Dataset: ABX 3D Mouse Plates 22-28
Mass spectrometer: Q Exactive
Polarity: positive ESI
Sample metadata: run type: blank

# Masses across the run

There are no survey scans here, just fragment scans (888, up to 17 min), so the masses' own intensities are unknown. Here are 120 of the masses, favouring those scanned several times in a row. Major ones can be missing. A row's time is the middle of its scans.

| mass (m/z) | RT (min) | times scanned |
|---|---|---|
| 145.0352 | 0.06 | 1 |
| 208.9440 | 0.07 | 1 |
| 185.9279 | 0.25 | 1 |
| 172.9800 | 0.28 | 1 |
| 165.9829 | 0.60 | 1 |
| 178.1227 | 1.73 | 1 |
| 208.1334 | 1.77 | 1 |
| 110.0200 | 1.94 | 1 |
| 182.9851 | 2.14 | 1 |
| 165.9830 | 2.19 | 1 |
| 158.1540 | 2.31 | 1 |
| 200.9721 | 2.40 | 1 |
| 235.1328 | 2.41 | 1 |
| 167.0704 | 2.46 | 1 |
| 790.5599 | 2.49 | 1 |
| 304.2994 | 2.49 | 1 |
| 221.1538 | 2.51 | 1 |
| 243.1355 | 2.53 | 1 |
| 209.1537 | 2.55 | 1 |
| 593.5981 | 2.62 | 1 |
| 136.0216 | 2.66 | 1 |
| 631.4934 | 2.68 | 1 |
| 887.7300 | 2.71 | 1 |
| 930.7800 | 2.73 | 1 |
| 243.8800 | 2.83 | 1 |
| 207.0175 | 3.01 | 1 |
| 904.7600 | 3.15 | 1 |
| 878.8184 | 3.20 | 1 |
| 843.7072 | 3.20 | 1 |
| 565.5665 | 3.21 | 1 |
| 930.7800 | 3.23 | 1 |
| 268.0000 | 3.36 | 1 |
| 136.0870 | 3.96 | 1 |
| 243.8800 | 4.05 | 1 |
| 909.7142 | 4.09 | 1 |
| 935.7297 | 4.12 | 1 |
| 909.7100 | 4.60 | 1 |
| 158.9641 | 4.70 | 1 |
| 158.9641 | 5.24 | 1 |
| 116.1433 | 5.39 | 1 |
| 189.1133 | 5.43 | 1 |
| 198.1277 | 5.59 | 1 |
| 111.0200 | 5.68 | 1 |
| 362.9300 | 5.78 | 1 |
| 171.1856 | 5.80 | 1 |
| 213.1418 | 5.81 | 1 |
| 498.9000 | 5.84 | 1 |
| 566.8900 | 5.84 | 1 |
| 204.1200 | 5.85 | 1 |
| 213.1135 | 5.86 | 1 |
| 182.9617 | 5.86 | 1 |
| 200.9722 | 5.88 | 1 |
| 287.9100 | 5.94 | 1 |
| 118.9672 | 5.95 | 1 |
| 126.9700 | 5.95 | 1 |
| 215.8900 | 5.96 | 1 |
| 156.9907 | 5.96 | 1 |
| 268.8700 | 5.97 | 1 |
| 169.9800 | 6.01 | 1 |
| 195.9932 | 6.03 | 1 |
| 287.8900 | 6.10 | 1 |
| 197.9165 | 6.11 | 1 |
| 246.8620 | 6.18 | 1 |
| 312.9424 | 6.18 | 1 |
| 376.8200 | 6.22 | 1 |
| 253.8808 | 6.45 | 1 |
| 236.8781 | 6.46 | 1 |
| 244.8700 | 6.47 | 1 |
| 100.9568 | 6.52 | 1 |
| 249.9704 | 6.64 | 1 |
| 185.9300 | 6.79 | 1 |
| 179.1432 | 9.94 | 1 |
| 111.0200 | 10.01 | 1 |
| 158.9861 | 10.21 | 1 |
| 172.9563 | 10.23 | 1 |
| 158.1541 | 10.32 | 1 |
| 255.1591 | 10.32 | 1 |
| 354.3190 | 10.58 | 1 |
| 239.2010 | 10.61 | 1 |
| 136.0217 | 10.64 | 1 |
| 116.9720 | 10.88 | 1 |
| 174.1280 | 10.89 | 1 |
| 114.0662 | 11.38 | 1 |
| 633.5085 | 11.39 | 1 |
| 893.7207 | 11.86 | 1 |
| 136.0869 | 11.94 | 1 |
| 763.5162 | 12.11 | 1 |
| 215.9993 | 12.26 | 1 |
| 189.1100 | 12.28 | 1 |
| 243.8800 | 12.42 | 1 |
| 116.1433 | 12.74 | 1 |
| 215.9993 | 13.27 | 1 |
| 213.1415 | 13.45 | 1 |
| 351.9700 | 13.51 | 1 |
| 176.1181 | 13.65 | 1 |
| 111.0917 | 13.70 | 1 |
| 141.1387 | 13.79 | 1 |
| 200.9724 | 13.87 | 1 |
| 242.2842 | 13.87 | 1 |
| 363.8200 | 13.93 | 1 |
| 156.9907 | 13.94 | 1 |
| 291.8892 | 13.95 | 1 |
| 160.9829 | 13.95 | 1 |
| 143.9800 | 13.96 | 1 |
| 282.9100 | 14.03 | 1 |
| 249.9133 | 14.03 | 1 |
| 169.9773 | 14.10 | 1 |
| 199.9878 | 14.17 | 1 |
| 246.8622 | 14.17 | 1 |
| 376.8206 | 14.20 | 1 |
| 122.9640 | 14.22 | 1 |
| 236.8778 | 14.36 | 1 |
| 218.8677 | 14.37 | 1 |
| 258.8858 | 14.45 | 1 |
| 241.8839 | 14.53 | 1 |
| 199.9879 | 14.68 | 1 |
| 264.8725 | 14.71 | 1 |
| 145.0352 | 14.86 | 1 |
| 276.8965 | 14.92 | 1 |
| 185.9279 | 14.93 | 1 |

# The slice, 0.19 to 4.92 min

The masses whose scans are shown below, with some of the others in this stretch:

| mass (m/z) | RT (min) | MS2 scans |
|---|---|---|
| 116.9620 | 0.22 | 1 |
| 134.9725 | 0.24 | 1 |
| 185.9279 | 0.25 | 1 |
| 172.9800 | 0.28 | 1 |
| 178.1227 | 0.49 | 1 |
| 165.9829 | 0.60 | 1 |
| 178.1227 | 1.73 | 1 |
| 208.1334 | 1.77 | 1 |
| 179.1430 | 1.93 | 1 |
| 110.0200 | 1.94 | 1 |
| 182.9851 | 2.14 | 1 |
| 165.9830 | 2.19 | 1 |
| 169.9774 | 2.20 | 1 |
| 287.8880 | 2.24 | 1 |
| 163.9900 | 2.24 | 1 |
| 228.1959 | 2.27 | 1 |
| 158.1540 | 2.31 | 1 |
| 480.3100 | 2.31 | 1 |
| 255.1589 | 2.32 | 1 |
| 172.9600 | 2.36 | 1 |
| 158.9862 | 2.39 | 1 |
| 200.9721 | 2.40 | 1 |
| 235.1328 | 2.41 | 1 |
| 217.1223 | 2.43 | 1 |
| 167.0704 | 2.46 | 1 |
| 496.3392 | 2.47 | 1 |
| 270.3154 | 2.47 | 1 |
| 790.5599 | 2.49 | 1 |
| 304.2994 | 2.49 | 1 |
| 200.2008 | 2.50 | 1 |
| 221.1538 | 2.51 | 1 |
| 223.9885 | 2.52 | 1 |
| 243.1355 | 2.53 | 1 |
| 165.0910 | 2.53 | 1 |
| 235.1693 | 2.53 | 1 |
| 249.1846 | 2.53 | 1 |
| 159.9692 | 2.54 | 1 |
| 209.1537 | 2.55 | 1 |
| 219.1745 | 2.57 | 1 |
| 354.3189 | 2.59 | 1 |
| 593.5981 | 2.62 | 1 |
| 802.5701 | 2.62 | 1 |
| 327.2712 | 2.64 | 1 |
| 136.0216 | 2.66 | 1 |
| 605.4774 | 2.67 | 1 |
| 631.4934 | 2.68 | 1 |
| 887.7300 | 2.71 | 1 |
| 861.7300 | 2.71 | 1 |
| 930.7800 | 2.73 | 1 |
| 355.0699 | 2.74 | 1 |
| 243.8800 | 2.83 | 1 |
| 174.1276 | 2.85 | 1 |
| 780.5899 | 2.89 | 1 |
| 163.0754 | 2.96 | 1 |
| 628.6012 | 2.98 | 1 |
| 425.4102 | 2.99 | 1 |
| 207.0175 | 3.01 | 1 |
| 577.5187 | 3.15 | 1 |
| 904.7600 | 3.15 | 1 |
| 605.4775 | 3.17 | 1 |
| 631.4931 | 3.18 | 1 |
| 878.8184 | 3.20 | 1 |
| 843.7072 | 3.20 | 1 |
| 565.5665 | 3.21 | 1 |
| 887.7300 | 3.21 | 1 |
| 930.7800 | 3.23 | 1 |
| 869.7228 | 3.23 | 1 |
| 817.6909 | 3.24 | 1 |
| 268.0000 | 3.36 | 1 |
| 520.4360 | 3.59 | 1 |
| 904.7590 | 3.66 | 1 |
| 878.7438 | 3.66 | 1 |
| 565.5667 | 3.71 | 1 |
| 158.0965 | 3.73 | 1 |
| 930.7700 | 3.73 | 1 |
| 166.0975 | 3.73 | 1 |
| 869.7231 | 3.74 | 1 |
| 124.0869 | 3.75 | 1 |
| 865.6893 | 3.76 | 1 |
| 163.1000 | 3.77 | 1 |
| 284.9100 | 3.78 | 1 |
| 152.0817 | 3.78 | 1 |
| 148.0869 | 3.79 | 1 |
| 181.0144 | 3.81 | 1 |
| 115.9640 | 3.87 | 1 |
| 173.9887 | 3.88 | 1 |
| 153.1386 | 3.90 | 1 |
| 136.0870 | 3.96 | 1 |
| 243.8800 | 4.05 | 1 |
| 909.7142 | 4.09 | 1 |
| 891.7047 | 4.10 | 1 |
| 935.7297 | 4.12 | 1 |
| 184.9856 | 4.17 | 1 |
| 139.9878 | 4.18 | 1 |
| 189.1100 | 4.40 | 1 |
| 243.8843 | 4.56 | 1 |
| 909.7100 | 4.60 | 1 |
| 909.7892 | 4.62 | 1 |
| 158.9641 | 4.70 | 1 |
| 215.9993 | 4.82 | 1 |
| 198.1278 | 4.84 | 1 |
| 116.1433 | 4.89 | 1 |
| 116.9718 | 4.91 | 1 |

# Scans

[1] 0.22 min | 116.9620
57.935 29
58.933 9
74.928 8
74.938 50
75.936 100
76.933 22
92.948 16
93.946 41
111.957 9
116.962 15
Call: Likely inorganic or metal-containing ion.

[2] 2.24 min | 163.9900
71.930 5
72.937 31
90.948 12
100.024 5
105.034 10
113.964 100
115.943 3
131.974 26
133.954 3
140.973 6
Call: Likely inorganic or metal-containing ion.

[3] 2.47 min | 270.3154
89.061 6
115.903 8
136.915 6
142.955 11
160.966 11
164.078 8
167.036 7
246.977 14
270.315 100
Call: Best ion formula, uncertain: C18H40N+.

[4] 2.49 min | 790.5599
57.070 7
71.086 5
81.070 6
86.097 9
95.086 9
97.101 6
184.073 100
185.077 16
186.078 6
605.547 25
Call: Likely formula C42H80NO10P ([M+H]+, ion C42H81NO10P+).
Peaks: 57.070: C4H9+; 71.086: C5H11+; 81.070: C6H9+; 86.097: C5H12N+; 95.086: C7H11+; 97.101: C7H13+; 184.073: C5H15NO4P+; 605.547: C39H73O4+

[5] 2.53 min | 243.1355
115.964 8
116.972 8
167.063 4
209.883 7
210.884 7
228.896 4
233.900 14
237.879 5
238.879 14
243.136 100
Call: Likely inorganic or metal-containing ion.

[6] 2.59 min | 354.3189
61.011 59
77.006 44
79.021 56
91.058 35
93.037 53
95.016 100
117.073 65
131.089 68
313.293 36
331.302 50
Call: Not annotated.

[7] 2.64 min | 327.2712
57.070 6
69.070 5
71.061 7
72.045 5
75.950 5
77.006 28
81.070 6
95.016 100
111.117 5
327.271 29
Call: No annotation.

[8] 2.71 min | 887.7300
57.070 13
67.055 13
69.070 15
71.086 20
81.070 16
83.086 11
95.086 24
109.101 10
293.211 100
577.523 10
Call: Best ion formula, uncertain: C55H99O8+. This ion alone may not settle the call.
Peaks: 57.070: C4H9+; 67.055: C5H7+; 69.070: C5H9+; 71.086: C5H11+; 81.070: C6H9+; 83.086: C6H11+; 95.086: C7H11+; 109.101: C8H13+; 293.211: C18H29O3+

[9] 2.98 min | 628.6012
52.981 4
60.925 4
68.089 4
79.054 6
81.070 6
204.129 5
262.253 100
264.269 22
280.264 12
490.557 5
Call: Tentatively the lipid Cer 42:3;O2 (C42H79NO3, [M+H-H2O]+).
Peaks: 79.054: C6H7+; 81.070: C6H9+; 262.253: C18H32N+; 264.269: C18H34N+; 280.264: C18H34NO+

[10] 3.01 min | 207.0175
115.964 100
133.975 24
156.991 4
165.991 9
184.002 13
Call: Likely inorganic or metal-containing ion. This scan alone may not settle the call.

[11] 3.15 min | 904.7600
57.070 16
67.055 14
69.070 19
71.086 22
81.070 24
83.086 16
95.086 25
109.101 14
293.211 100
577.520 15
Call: Best ion formula, uncertain: C55H102NO8+.
Peaks: 57.070: C4H9+; 67.055: C5H7+; 69.070: C5H9+; 71.086: C5H11+; 81.070: C6H9+; 83.086: C6H11+; 95.086: C7H11+; 109.101: C8H13+; 293.211: C18H29O3+; 577.520: C37H69O4+

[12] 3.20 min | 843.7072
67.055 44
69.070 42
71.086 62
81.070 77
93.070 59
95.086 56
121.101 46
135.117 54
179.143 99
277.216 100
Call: Best ion formula, uncertain: C53H95O7+. This ion alone may not settle the call.
Peaks: 67.055: C5H7+; 69.070: C5H9+; 71.086: C5H11+; 81.070: C6H9+; 93.070: C7H9+; 95.086: C7H11+; 121.101: C9H13+; 135.117: C10H15+; 179.143: C12H19O+; 277.216: C18H29O2+

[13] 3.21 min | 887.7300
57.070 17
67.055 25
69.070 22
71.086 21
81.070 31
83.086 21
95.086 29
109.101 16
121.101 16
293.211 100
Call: Best ion formula, uncertain: C55H99O8+. This ion alone may not settle the call.
Peaks: 57.070: C4H9+; 67.055: C5H7+; 69.070: C5H9+; 71.086: C5H11+; 81.070: C6H9+; 83.086: C6H11+; 95.086: C7H11+; 109.101: C8H13+; 121.101: C9H13+; 293.211: C18H29O3+

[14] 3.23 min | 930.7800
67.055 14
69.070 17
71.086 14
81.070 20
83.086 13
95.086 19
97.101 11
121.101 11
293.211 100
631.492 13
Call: Best ion formula, uncertain: C57H104NO8+.
Peaks: 67.055: C5H7+; 69.070: C5H9+; 71.086: C5H11+; 81.070: C6H9+; 83.086: C6H11+; 95.086: C7H11+; 97.101: C7H13+; 121.101: C9H13+; 293.211: C18H29O3+; 631.492: C39H67O6+

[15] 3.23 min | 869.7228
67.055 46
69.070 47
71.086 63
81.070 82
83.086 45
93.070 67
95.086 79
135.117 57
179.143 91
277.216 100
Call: Best ion formula, uncertain: C55H97O7+. This ion alone may not settle the call.
Peaks: 67.055: C5H7+; 69.070: C5H9+; 71.086: C5H11+; 81.070: C6H9+; 83.086: C6H11+; 93.070: C7H9+; 95.086: C7H11+; 135.117: C10H15+; 179.143: C12H19O+; 277.216: C18H29O2+

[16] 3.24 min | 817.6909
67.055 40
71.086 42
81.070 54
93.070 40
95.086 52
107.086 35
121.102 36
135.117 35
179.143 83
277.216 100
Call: Best ion formula, uncertain: C51H93O7+. This ion alone may not settle the call.
Peaks: 67.055: C5H7+; 71.086: C5H11+; 81.070: C6H9+; 93.070: C7H9+; 95.086: C7H11+; 107.086: C8H11+; 121.102: C9H13+; 135.117: C10H15+; 179.143: C12H19O+; 277.216: C18H29O2+

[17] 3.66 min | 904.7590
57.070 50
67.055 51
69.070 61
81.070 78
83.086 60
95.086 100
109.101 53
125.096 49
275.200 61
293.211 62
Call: Likely formula C55H98O8 ([M+NH4]+, ion C55H102NO8+).
Peaks: 57.070: C4H9+; 67.055: C5H7+; 69.070: C5H9+; 81.070: C6H9+; 83.086: C6H11+; 95.086: C7H11+; 109.101: C8H13+; 125.096: C8H13O+; 275.200: C18H27O2+; 293.211: C18H29O3+

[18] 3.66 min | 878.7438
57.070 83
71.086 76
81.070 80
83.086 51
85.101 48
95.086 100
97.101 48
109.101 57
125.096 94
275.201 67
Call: Unknown.

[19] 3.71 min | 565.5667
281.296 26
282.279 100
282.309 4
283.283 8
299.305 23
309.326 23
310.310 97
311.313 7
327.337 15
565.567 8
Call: [M+H]+ of C36H72N2O2; a weak lead is N-[2-(hexadecanoylamino)ethyl]octadecanamide, CCCCCCCCCCCCCCCCCC(=O)NCCNC(=O)CCCCCCCCCCCCCCC or something close to it.
Possible structures for C36H72N2O2 [M+H]+ (probability): N-[2-(hexadecanoylamino)ethyl]octadecanamide, CCCCCCCCCCCCCCCCCC(=O)NCCNC(=O)CCCCCCCCCCCCCCC 0.43; something else 0.57
Peaks: 281.296: C18H37N2+; 282.279: C18H36NO+; 299.305: C18H39N2O+; 309.326: C20H41N2+; 310.310: C20H40NO+; 327.337: C20H43N2O+; 565.567: precursor

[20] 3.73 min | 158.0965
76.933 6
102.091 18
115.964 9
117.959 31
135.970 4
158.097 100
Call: Likely inorganic or metal-containing ion. This scan alone may not settle the call.

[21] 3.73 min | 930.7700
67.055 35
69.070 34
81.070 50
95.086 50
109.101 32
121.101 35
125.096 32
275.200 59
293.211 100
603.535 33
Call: Best ion formula, uncertain: C57H104NO8+.
Peaks: 67.055: C5H7+; 69.070: C5H9+; 81.070: C6H9+; 95.086: C7H11+; 109.101: C8H13+; 121.101: C9H13+; 125.096: C8H13O+; 275.200: C18H27O2+; 293.211: C18H29O3+; 603.535: C39H71O4+

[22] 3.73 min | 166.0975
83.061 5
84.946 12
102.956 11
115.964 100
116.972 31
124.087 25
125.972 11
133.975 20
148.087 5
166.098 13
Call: Best ion formula, uncertain: C8H12N3O+. The call may need more than this one scan. Much of the strong signal is not assigned to this ion.

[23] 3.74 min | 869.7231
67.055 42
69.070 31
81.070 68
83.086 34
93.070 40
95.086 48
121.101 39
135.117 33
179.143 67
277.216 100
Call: Comes out with scan 17, and together they fit one molecule, C55H98O8, as [M+NH4]+ there and [M+H-H2O]+ here. The ion is then C55H97O7+.
Peaks: 67.055: C5H7+; 69.070: C5H9+; 81.070: C6H9+; 83.086: C6H11+; 93.070: C7H9+; 95.086: C7H11+; 121.101: C9H13+; 135.117: C10H15+; 179.143: C12H19O+; 277.216: C18H29O2+

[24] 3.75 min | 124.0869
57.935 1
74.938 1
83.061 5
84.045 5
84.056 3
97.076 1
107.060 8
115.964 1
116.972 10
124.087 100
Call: Ion formula C6H10N3+; adduct and structure open.

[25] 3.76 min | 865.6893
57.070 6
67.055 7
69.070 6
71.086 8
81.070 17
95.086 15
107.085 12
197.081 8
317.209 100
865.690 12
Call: Best ion formula, uncertain: C53H94NaO7+.
Peaks: 57.070: C4H9+; 67.055: C5H7+; 69.070: C5H9+; 71.086: C5H11+; 81.070: C6H9+; 95.086: C7H11+; 107.085: C8H11+; 197.081: C10H13O4+; 317.209: C18H30NaO3+; 865.690: precursor

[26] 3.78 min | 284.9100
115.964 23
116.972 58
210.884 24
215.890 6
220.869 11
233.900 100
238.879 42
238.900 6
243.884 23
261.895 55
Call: Likely inorganic or metal-containing ion.

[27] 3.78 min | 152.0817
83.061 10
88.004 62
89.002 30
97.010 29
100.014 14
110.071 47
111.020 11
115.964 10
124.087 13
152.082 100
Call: Best ion formula, uncertain: C7H10N3O+.

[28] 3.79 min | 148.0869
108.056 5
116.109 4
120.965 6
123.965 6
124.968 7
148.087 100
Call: Best ion formula, uncertain: C8H10N3+. This scan alone may not settle the call.

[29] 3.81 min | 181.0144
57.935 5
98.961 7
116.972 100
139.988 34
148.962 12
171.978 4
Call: Likely inorganic or metal-containing ion.

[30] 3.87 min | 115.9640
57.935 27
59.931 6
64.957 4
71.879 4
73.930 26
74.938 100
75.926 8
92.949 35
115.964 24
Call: Likely inorganic or metal-containing ion.

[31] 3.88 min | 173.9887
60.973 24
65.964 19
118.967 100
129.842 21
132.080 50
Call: Likely inorganic or metal-containing ion.

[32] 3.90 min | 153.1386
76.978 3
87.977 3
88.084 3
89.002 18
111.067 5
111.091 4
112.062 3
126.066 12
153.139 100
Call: Ion formula C9H17N2+; adduct and structure open. This ion alone may not settle the call.

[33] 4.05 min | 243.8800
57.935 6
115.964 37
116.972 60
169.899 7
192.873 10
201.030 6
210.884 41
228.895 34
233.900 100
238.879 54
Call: Likely inorganic or metal-containing ion.

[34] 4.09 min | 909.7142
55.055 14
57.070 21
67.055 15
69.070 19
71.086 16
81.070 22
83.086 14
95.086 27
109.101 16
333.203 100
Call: Best ion formula, uncertain: C55H98NaO8+.
Peaks: 55.055: C4H7+; 57.070: C4H9+; 67.055: C5H7+; 69.070: C5H9+; 71.086: C5H11+; 81.070: C6H9+; 83.086: C6H11+; 95.086: C7H11+; 109.101: C8H13+; 333.203: C18H30NaO4+

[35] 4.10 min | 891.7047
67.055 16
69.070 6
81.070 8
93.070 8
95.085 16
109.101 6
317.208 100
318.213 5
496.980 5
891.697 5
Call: Best ion formula, uncertain: C55H96NaO7+.
Peaks: 67.055: C5H7+; 69.070: C5H9+; 81.070: C6H9+; 93.070: C7H9+; 95.085: C7H11+; 109.101: C8H13+; 317.208: C18H30NaO3+; 891.697: precursor

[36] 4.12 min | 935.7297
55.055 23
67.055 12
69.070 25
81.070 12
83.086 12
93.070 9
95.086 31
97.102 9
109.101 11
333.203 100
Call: Likely formula C57H100O8 ([M+Na]+, ion C57H100NaO8+).
Peaks: 55.055: C4H7+; 67.055: C5H7+; 69.070: C5H9+; 81.070: C6H9+; 83.086: C6H11+; 93.070: C7H9+; 95.086: C7H11+; 97.102: C7H13+; 109.101: C8H13+; 333.203: C18H30NaO4+

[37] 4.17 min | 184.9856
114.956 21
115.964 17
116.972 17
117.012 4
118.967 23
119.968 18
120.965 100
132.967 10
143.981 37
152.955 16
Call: Likely inorganic or metal-containing ion.

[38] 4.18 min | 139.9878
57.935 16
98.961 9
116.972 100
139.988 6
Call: Likely inorganic or metal-containing ion.

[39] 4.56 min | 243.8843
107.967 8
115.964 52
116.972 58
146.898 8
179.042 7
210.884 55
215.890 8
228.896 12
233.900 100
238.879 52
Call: Likely inorganic or metal-containing ion.

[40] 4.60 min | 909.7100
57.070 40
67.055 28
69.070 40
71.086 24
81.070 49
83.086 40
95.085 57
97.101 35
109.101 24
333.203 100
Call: Best ion formula, uncertain: C55H98NaO8+.
Peaks: 57.070: C4H9+; 67.055: C5H7+; 69.070: C5H9+; 71.086: C5H11+; 81.070: C6H9+; 83.086: C6H11+; 95.085: C7H11+; 97.101: C7H13+; 109.101: C8H13+; 333.203: C18H30NaO4+

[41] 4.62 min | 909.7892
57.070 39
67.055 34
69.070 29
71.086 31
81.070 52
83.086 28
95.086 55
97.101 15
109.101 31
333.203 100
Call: Not annotated.

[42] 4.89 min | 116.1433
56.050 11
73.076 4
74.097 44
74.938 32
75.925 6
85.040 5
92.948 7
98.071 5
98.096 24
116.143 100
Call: Likely formula C7H17N ([M+H]+, ion C7H18N+).

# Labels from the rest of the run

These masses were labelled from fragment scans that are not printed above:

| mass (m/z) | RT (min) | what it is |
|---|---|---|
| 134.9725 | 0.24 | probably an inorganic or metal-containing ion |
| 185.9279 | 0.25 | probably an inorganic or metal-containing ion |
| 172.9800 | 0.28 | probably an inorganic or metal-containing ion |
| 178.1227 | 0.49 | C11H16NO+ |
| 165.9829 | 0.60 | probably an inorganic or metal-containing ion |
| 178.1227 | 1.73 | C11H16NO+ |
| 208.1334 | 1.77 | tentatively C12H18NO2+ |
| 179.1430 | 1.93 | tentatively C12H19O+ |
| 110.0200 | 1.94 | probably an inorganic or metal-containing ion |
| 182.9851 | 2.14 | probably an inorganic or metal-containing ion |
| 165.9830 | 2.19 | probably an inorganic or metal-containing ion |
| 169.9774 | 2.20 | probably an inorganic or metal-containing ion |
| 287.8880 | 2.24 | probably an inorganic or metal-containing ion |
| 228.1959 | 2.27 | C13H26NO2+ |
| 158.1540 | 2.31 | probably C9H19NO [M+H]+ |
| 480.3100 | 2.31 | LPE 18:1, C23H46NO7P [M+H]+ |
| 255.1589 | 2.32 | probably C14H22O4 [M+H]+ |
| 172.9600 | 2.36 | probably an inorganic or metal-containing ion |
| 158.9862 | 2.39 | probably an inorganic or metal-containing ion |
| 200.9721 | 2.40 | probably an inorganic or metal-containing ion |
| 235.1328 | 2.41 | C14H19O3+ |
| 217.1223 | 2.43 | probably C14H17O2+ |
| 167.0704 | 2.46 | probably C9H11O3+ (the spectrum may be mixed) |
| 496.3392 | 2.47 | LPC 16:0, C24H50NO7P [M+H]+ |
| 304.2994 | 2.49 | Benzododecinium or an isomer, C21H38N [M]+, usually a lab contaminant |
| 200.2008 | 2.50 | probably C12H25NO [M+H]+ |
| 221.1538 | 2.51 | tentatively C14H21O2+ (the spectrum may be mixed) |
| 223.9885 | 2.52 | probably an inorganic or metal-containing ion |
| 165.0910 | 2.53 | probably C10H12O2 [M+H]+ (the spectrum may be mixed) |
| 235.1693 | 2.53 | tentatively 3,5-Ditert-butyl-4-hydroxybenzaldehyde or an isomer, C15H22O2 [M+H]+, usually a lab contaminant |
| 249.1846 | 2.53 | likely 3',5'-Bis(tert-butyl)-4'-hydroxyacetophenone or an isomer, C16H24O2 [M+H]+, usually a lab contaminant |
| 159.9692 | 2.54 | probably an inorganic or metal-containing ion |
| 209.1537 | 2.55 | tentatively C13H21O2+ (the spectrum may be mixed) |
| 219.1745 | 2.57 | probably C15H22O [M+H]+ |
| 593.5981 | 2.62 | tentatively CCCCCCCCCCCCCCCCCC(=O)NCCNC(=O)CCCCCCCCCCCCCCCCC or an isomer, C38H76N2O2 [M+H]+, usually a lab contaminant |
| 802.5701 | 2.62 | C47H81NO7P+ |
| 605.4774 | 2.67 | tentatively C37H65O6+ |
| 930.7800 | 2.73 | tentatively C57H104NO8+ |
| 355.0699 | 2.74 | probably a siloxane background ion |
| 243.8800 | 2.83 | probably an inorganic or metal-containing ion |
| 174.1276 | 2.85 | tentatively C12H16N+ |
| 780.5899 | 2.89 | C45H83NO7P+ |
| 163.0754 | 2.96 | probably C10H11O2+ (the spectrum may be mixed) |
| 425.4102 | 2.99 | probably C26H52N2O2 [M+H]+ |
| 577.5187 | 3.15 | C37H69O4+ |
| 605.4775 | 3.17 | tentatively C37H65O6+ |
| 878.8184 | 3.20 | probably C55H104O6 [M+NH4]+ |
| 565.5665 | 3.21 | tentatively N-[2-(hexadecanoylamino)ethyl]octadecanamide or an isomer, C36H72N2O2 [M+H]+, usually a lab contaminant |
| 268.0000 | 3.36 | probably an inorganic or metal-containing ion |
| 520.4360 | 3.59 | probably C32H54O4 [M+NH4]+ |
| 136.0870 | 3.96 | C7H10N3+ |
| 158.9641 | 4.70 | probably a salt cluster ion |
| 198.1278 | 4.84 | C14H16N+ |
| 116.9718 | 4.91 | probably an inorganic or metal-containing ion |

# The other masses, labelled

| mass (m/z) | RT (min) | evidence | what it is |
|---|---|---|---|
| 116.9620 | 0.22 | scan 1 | probably an inorganic or metal-containing ion |
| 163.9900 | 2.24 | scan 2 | probably an inorganic or metal-containing ion |
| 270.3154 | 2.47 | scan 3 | tentatively C18H40N+ |
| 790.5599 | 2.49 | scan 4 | probably C42H80NO10P [M+H]+ |
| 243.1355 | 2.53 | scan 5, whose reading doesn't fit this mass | no label |
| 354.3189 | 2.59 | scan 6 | no label |
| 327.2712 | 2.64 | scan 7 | no label |
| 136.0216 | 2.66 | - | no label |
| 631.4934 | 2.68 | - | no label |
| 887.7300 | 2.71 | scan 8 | tentatively C55H99O8+ |
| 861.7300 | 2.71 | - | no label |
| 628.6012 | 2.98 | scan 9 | tentatively Cer 42:3;O2, C42H79NO3 [M+H-H2O]+ |
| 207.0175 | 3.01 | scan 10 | probably an inorganic or metal-containing ion |
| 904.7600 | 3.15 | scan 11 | tentatively C55H102NO8+ |
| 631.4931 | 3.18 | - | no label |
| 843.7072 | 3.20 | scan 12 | tentatively C53H95O7+ |
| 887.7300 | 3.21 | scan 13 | tentatively C55H99O8+ |
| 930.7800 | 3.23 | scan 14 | tentatively C57H104NO8+ |
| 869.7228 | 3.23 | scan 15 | tentatively C55H97O7+ |
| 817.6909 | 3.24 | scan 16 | tentatively C51H93O7+ |
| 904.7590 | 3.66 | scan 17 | probably C55H98O8 [M+NH4]+ |
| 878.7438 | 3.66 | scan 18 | no label |
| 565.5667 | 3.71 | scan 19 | tentatively N-[2-(hexadecanoylamino)ethyl]octadecanamide or an isomer, C36H72N2O2 [M+H]+, usually a lab contaminant |
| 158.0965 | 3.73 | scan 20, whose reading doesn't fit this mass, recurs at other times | no label (perhaps background, or a peak's tail) |
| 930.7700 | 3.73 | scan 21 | tentatively C57H104NO8+ |
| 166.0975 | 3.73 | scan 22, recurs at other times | tentatively C8H12N3O+ (the spectrum may be mixed) (perhaps background, or a peak's tail) |
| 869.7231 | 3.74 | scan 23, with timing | probably [M+H-H2O]+ of the molecule that gives 904.7590 (C55H98O8) |
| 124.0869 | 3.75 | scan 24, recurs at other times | probably C6H10N3+ (perhaps background, or a peak's tail) |
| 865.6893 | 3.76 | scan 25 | tentatively C53H94NaO7+ |
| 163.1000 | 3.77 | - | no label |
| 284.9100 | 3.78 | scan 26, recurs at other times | probably an inorganic or metal-containing ion (perhaps background, or a peak's tail) |
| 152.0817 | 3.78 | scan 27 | tentatively C7H10N3O+ |
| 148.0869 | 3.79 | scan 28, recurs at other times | tentatively C8H10N3+ (perhaps background, or a peak's tail) |
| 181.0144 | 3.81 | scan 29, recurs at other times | probably an inorganic or metal-containing ion (perhaps background, or a peak's tail) |
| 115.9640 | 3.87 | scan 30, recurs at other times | probably an inorganic or metal-containing ion (perhaps background, or a peak's tail) |
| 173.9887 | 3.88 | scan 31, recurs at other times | probably an inorganic or metal-containing ion (perhaps background, or a peak's tail) |
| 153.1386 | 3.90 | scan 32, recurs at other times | probably C9H17N2+ (perhaps background, or a peak's tail) |
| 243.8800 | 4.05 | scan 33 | probably an inorganic or metal-containing ion |
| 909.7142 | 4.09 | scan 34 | tentatively C55H98NaO8+ |
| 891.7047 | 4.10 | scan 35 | tentatively C55H96NaO7+ |
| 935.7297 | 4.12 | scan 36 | probably C57H100O8 [M+Na]+ |
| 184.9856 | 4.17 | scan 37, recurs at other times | probably an inorganic or metal-containing ion (perhaps background, or a peak's tail) |
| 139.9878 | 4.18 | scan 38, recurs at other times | probably an inorganic or metal-containing ion (perhaps background, or a peak's tail) |
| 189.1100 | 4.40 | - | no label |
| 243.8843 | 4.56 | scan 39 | probably an inorganic or metal-containing ion |
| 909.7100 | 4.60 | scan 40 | tentatively C55H98NaO8+ |
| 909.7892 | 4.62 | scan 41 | no label |
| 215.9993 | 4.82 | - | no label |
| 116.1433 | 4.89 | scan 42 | probably C7H17N [M+H]+ |

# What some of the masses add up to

- At 3.66 min, 2 masses probably come from one molecule, C55H98O8: 904.7590 [M+NH4]+ and 869.7231 [M+H-H2O]+.